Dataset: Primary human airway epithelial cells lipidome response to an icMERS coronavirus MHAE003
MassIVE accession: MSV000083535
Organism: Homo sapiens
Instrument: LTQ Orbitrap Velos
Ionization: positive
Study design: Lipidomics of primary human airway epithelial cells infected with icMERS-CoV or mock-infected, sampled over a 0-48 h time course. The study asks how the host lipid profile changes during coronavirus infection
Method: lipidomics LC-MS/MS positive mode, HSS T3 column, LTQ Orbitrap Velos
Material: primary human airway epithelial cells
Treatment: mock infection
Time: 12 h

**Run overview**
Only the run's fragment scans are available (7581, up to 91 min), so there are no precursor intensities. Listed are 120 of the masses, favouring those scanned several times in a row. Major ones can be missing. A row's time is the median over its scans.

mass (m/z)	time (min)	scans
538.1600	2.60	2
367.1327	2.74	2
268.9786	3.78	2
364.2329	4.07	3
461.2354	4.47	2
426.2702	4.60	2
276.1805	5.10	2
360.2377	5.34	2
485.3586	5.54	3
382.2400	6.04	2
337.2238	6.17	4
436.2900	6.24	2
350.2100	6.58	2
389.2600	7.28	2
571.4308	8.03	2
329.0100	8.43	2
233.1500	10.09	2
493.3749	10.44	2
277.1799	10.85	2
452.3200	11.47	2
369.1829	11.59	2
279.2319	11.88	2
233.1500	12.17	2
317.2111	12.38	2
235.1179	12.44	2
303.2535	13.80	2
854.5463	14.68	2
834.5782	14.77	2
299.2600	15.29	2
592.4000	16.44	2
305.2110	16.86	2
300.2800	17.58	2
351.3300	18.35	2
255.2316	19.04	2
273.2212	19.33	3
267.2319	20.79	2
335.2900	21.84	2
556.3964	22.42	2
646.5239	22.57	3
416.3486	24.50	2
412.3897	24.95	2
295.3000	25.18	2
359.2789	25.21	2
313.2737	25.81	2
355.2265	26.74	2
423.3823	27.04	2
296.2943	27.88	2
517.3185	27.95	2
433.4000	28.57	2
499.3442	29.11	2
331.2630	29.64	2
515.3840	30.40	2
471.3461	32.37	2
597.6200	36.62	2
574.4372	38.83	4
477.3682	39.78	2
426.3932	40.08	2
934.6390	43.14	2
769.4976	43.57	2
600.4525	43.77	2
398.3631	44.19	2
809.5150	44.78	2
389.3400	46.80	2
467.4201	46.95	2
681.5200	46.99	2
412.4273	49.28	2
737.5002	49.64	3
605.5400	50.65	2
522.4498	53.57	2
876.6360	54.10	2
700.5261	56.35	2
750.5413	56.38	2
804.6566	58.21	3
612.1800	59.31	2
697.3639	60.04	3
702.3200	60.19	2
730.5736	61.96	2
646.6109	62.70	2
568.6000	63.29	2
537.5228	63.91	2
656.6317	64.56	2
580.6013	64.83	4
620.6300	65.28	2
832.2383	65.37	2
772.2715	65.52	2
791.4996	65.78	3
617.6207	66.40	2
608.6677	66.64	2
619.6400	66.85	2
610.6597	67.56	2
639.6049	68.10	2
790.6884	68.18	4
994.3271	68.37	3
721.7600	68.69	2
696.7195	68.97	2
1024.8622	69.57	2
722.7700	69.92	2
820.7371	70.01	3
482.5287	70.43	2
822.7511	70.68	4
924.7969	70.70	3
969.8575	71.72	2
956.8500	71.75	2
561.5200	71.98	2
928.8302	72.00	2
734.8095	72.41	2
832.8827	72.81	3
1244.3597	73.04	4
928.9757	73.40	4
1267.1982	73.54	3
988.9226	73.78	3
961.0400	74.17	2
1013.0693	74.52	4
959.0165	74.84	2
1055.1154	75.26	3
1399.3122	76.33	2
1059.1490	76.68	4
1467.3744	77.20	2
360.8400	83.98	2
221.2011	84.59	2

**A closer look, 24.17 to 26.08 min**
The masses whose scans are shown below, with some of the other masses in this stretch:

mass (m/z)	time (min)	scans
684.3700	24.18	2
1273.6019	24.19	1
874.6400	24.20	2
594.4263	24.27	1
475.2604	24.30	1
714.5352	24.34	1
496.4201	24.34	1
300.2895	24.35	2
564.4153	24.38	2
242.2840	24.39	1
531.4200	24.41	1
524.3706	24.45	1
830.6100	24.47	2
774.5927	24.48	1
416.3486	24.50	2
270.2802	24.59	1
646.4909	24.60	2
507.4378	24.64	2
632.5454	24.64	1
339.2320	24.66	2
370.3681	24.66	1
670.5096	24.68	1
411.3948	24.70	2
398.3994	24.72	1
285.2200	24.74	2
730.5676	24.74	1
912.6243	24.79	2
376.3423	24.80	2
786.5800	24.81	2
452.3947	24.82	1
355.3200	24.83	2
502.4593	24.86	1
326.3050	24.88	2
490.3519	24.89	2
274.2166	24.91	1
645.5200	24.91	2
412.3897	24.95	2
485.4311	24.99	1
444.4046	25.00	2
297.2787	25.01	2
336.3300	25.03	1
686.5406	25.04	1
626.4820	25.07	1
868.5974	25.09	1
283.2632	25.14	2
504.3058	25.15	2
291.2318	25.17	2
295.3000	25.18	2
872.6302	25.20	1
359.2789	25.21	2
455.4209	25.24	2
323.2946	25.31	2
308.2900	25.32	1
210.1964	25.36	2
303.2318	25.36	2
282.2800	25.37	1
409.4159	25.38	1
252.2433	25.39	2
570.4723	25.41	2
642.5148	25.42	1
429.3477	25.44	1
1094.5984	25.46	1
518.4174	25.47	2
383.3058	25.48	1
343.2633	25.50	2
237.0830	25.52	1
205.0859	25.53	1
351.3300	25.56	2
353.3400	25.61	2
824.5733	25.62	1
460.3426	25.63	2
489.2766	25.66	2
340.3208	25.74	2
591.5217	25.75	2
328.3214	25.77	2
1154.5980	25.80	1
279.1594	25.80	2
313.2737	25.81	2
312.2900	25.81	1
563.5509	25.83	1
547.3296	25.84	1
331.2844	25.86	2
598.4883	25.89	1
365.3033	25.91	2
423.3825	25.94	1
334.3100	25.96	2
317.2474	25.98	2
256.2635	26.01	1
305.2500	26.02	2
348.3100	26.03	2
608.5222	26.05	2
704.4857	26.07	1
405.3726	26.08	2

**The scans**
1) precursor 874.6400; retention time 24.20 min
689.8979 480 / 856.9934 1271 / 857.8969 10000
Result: Tentative composition C44H90NO15+. What was isolated is the M+2 isotope of that ion.

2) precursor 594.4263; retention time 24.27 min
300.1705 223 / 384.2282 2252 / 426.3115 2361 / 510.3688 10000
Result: Candidate ion formulas, none certain: C34H61NO5P+, score 0.19. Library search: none.

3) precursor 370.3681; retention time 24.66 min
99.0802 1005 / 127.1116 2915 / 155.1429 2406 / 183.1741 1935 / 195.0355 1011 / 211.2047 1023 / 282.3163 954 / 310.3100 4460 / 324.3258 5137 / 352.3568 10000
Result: Tentative composition C23H48NO2+.
Annotated peaks: m/z 99.0802 C6H11O+ | m/z 127.1116 C8H15O+ | m/z 155.1429 C10H19O+ | m/z 183.1741 C12H23O+ | m/z 211.2047 C14H27O+ | m/z 282.3163 C19H40N+ (C4H8O2 lost) | m/z 310.3100 C20H40NO+ (C3H8O lost) | m/z 324.3258 C21H42NO+ (C2H6O lost) | m/z 352.3568 C23H46NO+ (H2O lost)

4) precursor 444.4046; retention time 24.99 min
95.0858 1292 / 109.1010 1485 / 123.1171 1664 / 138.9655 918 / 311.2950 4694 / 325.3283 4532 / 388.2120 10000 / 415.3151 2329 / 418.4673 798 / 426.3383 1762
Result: Tentative composition C26H54NO4+. A better scan would help confirm this.

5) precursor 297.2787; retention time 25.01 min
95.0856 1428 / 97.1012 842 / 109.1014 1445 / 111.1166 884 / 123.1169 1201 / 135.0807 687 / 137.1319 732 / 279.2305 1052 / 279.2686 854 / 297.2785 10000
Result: Likely formula C19H36O2 ([M+H]+, ion C19H37O2+).
Annotated peaks: m/z 95.0856 C7H11+ | m/z 97.1012 C7H13+ | m/z 109.1014 C8H13+ | m/z 111.1166 C8H15+ | m/z 123.1169 C9H15+ | m/z 137.1319 C10H17+ | m/z 279.2686 C19H35O+ (H2O lost) | m/z 297.2785 C19H37O2+ precursor

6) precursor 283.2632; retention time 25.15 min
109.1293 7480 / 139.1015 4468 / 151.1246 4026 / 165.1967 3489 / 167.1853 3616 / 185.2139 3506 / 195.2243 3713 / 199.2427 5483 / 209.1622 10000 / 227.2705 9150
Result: Tentative composition C18H35O2+. Some main peaks are unassigned, so the spectrum may be mixed.

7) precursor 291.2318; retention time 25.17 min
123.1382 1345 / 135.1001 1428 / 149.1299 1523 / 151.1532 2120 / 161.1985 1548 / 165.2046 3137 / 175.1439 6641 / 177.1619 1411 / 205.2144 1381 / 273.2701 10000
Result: Composition C19H31O2+; not identified further. A better scan would help confirm this. Some main peaks are unassigned, so the spectrum may be mixed.

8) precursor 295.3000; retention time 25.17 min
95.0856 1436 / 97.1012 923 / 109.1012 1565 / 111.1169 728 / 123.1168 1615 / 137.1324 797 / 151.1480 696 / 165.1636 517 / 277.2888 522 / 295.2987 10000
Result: Tentative composition C20H39O+.
Annotated peaks: m/z 95.0856 C7H11+ | m/z 97.1012 C7H13+ | m/z 109.1012 C8H13+ | m/z 111.1169 C8H15+ | m/z 123.1168 C9H15+ | m/z 137.1324 C10H17+ | m/z 151.1480 C11H19+ | m/z 165.1636 C12H21+ | m/z 277.2888 C20H37+ (H2O lost) | m/z 295.2987 C20H39O+ precursor

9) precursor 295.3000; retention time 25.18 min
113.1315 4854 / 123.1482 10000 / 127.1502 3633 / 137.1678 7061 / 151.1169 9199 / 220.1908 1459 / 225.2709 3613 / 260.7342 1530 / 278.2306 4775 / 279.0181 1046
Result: Tentative composition C20H39O+. A better scan would help confirm this. Some main peaks are unassigned, so the spectrum may be mixed.

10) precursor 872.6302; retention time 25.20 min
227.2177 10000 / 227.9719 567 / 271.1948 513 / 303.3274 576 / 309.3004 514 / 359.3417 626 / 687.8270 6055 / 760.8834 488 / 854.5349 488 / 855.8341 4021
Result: Composition C44H90NO15+; not identified further. A better scan would help confirm this. Some main peaks are unassigned, so the spectrum may be mixed.

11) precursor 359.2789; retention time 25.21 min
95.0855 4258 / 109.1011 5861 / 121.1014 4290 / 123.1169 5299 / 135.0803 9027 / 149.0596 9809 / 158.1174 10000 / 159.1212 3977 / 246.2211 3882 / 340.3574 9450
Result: Fragments with one fitting formula: 123.1169 C9H15+, 121.1014 C9H13+, 109.1011 C8H13+, 95.0855 C7H11+. No confident formula. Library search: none.

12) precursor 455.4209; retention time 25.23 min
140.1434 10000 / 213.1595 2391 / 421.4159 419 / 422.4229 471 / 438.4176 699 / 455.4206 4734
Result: Fragments with one fitting formula: 140.1434 C9H18N+. Candidate ion formulas, none certain: C27H55N2O3+, score 0.38. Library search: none.

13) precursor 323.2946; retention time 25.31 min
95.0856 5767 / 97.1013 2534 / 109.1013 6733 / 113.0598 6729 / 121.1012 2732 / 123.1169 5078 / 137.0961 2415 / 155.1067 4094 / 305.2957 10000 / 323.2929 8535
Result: Tentative composition C21H39O2+. The call may need more than this one scan.
Annotated peaks: m/z 95.0856 C7H11+ | m/z 97.1013 C7H13+ | m/z 109.1013 C8H13+ | m/z 113.0598 C6H9O2+ | m/z 121.1012 C9H13+ | m/z 123.1169 C9H15+ | m/z 137.0961 C9H13O+ | m/z 155.1067 C9H15O2+ | m/z 323.2929 C21H39O2+ precursor

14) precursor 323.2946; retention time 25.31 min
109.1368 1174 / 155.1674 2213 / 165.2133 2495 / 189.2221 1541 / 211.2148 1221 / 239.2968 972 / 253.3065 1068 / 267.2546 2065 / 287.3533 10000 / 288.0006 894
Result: Tentative composition C21H39O2+. A better scan would help confirm this. Some main peaks are unassigned, so the spectrum may be mixed.

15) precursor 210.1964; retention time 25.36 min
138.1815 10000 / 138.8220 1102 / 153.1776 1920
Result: Composition C12H24N3+; not identified further. A better scan would help confirm this. Some main peaks are unassigned, so the spectrum may be mixed.

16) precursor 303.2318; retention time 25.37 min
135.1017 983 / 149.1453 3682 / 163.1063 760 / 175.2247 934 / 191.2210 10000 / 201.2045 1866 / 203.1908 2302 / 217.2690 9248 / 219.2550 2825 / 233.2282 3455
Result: Composition C20H31O2+; not identified further. A better scan would help confirm this. Some main peaks are unassigned, so the spectrum may be mixed.

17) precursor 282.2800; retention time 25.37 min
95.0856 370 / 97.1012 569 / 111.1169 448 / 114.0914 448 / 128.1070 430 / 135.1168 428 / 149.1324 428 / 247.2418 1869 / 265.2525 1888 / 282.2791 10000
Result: Tentatively the lipid FA 18:1 amide (C18H35NO, [M+H]+).
Annotated peaks: m/z 95.0856 C7H11+ | m/z 97.1012 C7H13+ | m/z 111.1169 C8H15+ | m/z 114.0914 C6H12NO+ | m/z 128.1070 C7H14NO+ | m/z 135.1168 C10H15+ | m/z 149.1324 C11H17+ | m/z 247.2418 C18H31+ (H2O + NH3 lost) | m/z 265.2525 C18H33O+ (NH3 lost) | m/z 282.2791 C18H36NO+ precursor

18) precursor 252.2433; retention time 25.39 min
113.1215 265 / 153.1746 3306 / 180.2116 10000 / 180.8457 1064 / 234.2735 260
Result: Composition C15H30N3+; not identified further. A better scan would help confirm this. Some main peaks are unassigned, so the spectrum may be mixed.

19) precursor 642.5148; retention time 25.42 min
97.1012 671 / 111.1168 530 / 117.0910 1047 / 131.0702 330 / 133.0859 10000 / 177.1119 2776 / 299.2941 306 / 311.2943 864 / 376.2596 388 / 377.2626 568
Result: Likely formula C33H68O10 ([M+NH4]+, ion C33H72NO10+). Class: Organooxygen compounds.
Annotated peaks: m/z 97.1012 C7H13+ | m/z 111.1168 C8H15+ | m/z 117.0910 C6H13O2+ | m/z 133.0859 C6H13O3+ | m/z 177.1119 C8H17O4+ | m/z 311.2943 C20H39O2+

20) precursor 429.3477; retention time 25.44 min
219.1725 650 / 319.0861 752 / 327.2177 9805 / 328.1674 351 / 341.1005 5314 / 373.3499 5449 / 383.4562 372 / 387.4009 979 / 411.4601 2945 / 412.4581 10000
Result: Tentative composition C27H45N2O2+. A better scan would help confirm this.

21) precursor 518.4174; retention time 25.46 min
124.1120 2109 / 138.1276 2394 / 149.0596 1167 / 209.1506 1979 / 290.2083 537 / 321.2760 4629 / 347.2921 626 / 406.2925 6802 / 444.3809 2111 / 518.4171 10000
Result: Fragments with one fitting formula: 138.1276 C9H16N+, 124.1120 C8H14N+. No confident formula. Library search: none.

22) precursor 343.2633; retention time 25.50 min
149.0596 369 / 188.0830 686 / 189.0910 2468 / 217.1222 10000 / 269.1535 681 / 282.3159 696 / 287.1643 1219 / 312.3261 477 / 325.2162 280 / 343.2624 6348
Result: Candidate ion formulas, none certain: C23H35O2+, score 0.57. Under C23H35O2+: assigned ions: 217.1222 C14H17O2+, 189.0910 C12H13O2+. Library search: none.

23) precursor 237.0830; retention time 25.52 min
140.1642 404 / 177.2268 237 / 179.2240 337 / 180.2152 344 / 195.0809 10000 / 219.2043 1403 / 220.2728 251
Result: Likely inorganic or metal-containing ion. A better scan would help confirm this.

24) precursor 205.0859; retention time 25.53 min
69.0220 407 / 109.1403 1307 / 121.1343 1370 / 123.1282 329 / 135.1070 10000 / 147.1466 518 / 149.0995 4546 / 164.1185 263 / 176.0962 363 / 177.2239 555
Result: Tentative composition C12H13O3+. A better scan would help confirm this. Some main peaks are unassigned, so the spectrum may be mixed.

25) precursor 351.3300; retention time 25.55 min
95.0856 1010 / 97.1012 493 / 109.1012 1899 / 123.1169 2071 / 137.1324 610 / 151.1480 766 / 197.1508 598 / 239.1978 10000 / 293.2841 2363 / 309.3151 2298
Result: Fragments with one fitting formula: 151.1480 C11H19+, 137.1324 C10H17+, 123.1169 C9H15+, 109.1012 C8H13+, 95.0856 C7H11+. No confident formula. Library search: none.

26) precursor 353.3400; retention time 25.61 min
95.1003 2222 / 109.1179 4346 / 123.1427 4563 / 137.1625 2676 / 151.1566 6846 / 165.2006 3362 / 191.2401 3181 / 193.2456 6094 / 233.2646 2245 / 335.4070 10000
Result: Composition C23H45O2+; not identified further. A better scan would help confirm this. Some main peaks are unassigned, so the spectrum may be mixed.

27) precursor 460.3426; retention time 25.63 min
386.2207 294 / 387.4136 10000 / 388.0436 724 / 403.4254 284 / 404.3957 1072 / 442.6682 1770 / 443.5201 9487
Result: Composition C28H46NO4+; not identified further. A better scan would help confirm this. Some main peaks are unassigned, so the spectrum may be mixed.

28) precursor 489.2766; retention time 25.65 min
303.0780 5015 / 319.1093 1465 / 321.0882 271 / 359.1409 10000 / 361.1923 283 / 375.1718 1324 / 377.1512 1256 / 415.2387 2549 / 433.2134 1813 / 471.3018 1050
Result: Mass differences fit C4H8 to 433.2134. Candidate ion formulas, none certain: C27H41N2O4S+, score 0.10. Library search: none.

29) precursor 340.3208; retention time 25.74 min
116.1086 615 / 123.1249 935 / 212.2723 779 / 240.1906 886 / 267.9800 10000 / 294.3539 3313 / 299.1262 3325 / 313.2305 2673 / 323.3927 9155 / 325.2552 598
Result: Tentative composition C21H42NO2+. Some main peaks are unassigned, so the spectrum may be mixed.

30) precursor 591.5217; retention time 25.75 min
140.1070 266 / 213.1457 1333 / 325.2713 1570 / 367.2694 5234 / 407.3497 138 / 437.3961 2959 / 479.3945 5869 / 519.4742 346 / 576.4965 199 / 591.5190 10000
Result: Likely inorganic or metal-containing ion. A better scan would help confirm this.

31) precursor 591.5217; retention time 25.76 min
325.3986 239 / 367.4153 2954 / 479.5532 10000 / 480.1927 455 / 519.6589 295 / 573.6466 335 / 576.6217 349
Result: Likely inorganic or metal-containing ion. A better scan would help confirm this.

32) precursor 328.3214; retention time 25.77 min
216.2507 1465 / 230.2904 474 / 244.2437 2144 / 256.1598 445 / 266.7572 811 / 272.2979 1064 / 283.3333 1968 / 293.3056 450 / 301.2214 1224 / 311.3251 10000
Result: Tentative composition C20H42NO2+. Some main peaks are unassigned, so the spectrum may be mixed.

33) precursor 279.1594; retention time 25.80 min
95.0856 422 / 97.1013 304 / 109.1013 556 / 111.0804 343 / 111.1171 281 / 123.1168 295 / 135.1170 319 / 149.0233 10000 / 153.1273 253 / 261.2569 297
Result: Likely formula C16H22O4 ([M+H]+, ion C16H23O4+). Class: Benzene and substituted derivatives.
Annotated peaks: m/z 95.0856 C7H11+ | m/z 109.1013 C8H13+ | m/z 149.0233 C8H5O3+

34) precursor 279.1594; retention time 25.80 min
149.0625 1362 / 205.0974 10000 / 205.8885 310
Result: Composition C16H23O4+; not identified further. A better scan would help confirm this. Some main peaks are unassigned, so the spectrum may be mixed.

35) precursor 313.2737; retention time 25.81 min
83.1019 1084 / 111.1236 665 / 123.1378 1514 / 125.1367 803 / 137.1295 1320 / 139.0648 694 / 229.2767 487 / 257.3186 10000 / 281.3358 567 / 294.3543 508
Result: Composition C19H37O3+; not identified further. A better scan would help confirm this. Some main peaks are unassigned, so the spectrum may be mixed.

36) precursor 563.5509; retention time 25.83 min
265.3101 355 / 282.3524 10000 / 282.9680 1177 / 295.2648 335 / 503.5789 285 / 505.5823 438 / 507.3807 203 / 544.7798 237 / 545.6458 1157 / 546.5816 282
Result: Composition C36H71N2O2+; not identified further. A better scan would help confirm this. Some main peaks are unassigned, so the spectrum may be mixed.

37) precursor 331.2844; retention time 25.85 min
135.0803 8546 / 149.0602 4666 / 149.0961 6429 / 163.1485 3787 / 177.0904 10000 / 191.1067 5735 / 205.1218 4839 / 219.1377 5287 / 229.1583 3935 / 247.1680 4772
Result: Likely formula C19H38O4 ([M+H]+, ion C19H39O4+).

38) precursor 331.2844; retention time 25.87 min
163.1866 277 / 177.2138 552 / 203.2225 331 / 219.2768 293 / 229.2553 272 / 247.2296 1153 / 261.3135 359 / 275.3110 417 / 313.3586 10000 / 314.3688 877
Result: Tentative composition C19H39O4+. A better scan would help confirm this. Some main peaks are unassigned, so the spectrum may be mixed.

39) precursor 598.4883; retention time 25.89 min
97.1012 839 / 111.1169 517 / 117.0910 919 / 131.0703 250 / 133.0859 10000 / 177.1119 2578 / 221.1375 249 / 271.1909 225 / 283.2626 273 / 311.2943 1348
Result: Likely formula C31H64O9 ([M+NH4]+, ion C31H68NO9+). Class: Organooxygen compounds.
Annotated peaks: m/z 97.1012 C7H13+ | m/z 111.1169 C8H15+ | m/z 117.0910 C6H13O2+ | m/z 311.2943 C20H39O2+
Ranked candidates for C31H64O9 [M+NH4]+: CCCCCCCCCCCCCCCOCCOCCOCCOCCOCCOCCOCCOCCO: 48% | CC(C)CCCC(C)CCCC(C)CCOCCOCCOCCOCCOCCOCCOCCOCCO: 7% | something else: 45%

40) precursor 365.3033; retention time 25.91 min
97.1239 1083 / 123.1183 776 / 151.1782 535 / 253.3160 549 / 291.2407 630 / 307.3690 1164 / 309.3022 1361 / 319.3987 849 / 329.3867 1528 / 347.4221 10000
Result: Composition C23H41O3+; not identified further. A better scan would help confirm this. Some main peaks are unassigned, so the spectrum may be mixed.

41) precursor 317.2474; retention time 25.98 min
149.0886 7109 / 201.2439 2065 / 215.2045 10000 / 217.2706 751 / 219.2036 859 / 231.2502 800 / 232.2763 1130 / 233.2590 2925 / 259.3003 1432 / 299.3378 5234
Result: Composition C21H33O2+; not identified further. A better scan would help confirm this. Some main peaks are unassigned, so the spectrum may be mixed.

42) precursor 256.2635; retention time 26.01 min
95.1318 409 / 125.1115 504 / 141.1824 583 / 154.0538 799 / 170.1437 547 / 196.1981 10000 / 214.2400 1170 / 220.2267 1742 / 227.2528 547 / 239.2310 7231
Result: Tentative composition C16H34NO+. A better scan would help confirm this. Some main peaks are unassigned, so the spectrum may be mixed.

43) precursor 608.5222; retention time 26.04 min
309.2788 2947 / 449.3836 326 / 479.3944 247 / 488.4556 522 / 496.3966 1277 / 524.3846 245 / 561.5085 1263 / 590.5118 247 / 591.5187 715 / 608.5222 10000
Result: Likely inorganic or metal-containing ion. A better scan would help confirm this.

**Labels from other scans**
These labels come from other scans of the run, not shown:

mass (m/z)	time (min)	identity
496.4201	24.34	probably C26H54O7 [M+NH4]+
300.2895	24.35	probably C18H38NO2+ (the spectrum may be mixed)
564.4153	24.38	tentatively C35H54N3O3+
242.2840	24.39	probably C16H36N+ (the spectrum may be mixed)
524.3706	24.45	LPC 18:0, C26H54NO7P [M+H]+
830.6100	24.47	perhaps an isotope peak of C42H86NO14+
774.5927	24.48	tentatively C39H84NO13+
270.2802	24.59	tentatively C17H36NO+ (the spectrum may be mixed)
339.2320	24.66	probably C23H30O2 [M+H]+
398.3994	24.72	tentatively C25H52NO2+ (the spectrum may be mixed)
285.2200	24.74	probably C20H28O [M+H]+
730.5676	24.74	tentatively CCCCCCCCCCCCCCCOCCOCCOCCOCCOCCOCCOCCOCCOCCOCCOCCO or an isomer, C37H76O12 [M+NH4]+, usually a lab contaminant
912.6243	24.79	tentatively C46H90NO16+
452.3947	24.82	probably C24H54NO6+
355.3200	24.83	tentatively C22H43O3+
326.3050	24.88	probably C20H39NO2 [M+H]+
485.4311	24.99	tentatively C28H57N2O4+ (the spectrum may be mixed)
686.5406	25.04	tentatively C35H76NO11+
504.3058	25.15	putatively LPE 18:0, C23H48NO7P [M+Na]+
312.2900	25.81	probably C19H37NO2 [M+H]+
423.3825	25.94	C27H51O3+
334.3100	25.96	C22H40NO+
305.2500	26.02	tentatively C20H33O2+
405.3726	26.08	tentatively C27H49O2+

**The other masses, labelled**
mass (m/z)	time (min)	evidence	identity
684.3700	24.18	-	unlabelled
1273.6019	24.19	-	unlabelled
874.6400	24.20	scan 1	perhaps an isotope peak of C44H90NO15+
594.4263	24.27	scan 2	unlabelled
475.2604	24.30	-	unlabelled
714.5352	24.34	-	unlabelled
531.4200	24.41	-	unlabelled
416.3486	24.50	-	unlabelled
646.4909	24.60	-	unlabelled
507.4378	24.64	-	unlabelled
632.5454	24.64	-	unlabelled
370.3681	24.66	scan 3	tentatively C23H48NO2+
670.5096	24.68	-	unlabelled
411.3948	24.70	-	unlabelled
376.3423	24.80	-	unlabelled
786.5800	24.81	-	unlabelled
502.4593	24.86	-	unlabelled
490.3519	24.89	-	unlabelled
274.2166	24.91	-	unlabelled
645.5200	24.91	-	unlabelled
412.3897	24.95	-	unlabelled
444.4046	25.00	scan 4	tentatively C26H54NO4+
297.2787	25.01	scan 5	probably C19H36O2 [M+H]+
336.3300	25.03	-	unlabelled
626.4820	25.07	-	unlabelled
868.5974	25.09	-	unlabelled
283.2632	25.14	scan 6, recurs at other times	tentatively C18H35O2+ (the spectrum may be mixed) (perhaps background, or a peak's tail)
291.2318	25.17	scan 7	probably C19H31O2+ (the spectrum may be mixed)
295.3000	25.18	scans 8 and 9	tentatively C20H39O+
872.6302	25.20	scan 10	probably C44H90NO15+ (the spectrum may be mixed)
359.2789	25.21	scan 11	unlabelled
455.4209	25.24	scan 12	unlabelled
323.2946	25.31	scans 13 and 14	tentatively C21H39O2+
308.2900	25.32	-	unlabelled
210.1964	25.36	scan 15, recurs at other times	probably C12H24N3+ (the spectrum may be mixed) (perhaps background, or a peak's tail)
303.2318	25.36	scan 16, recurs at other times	probably C20H31O2+ (the spectrum may be mixed) (perhaps background, or a peak's tail)
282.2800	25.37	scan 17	tentatively FA 18:1 amide, C18H35NO [M+H]+, usually a lab contaminant
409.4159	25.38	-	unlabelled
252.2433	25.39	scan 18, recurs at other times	probably C15H30N3+ (the spectrum may be mixed) (perhaps background, or a peak's tail)
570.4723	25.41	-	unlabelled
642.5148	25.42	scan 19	probably C33H68O10 [M+NH4]+
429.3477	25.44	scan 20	tentatively C27H45N2O2+
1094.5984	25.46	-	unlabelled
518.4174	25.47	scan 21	unlabelled
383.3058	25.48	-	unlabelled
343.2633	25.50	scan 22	unlabelled
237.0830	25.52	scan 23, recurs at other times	probably an inorganic or metal-containing ion (perhaps background, or a peak's tail)
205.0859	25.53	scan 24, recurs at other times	tentatively C12H13O3+ (the spectrum may be mixed) (perhaps background, or a peak's tail)
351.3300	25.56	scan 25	unlabelled
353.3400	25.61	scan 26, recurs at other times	probably C23H45O2+ (the spectrum may be mixed) (perhaps background, or a peak's tail)
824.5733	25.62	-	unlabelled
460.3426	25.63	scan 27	probably C28H46NO4+ (the spectrum may be mixed)
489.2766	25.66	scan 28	unlabelled
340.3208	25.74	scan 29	tentatively C21H42NO2+ (the spectrum may be mixed)
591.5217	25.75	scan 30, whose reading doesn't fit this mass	unlabelled
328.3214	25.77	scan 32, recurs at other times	tentatively C20H42NO2+ (the spectrum may be mixed) (perhaps background, or a peak's tail)
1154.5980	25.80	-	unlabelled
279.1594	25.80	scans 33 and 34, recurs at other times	probably C16H22O4 [M+H]+ (perhaps background, or a peak's tail)
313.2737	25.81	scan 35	probably C19H37O3+ (the spectrum may be mixed)
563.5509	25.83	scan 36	probably C36H71N2O2+ (the spectrum may be mixed)
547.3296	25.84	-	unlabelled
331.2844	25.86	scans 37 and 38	probably C19H38O4 [M+H]+
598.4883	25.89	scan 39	probably C31H64O9 [M+NH4]+
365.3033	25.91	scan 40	probably C23H41O3+ (the spectrum may be mixed)
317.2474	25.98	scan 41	probably C21H33O2+ (the spectrum may be mixed)
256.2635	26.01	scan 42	tentatively C16H34NO+ (the spectrum may be mixed)
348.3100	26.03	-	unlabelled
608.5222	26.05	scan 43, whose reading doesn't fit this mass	unlabelled
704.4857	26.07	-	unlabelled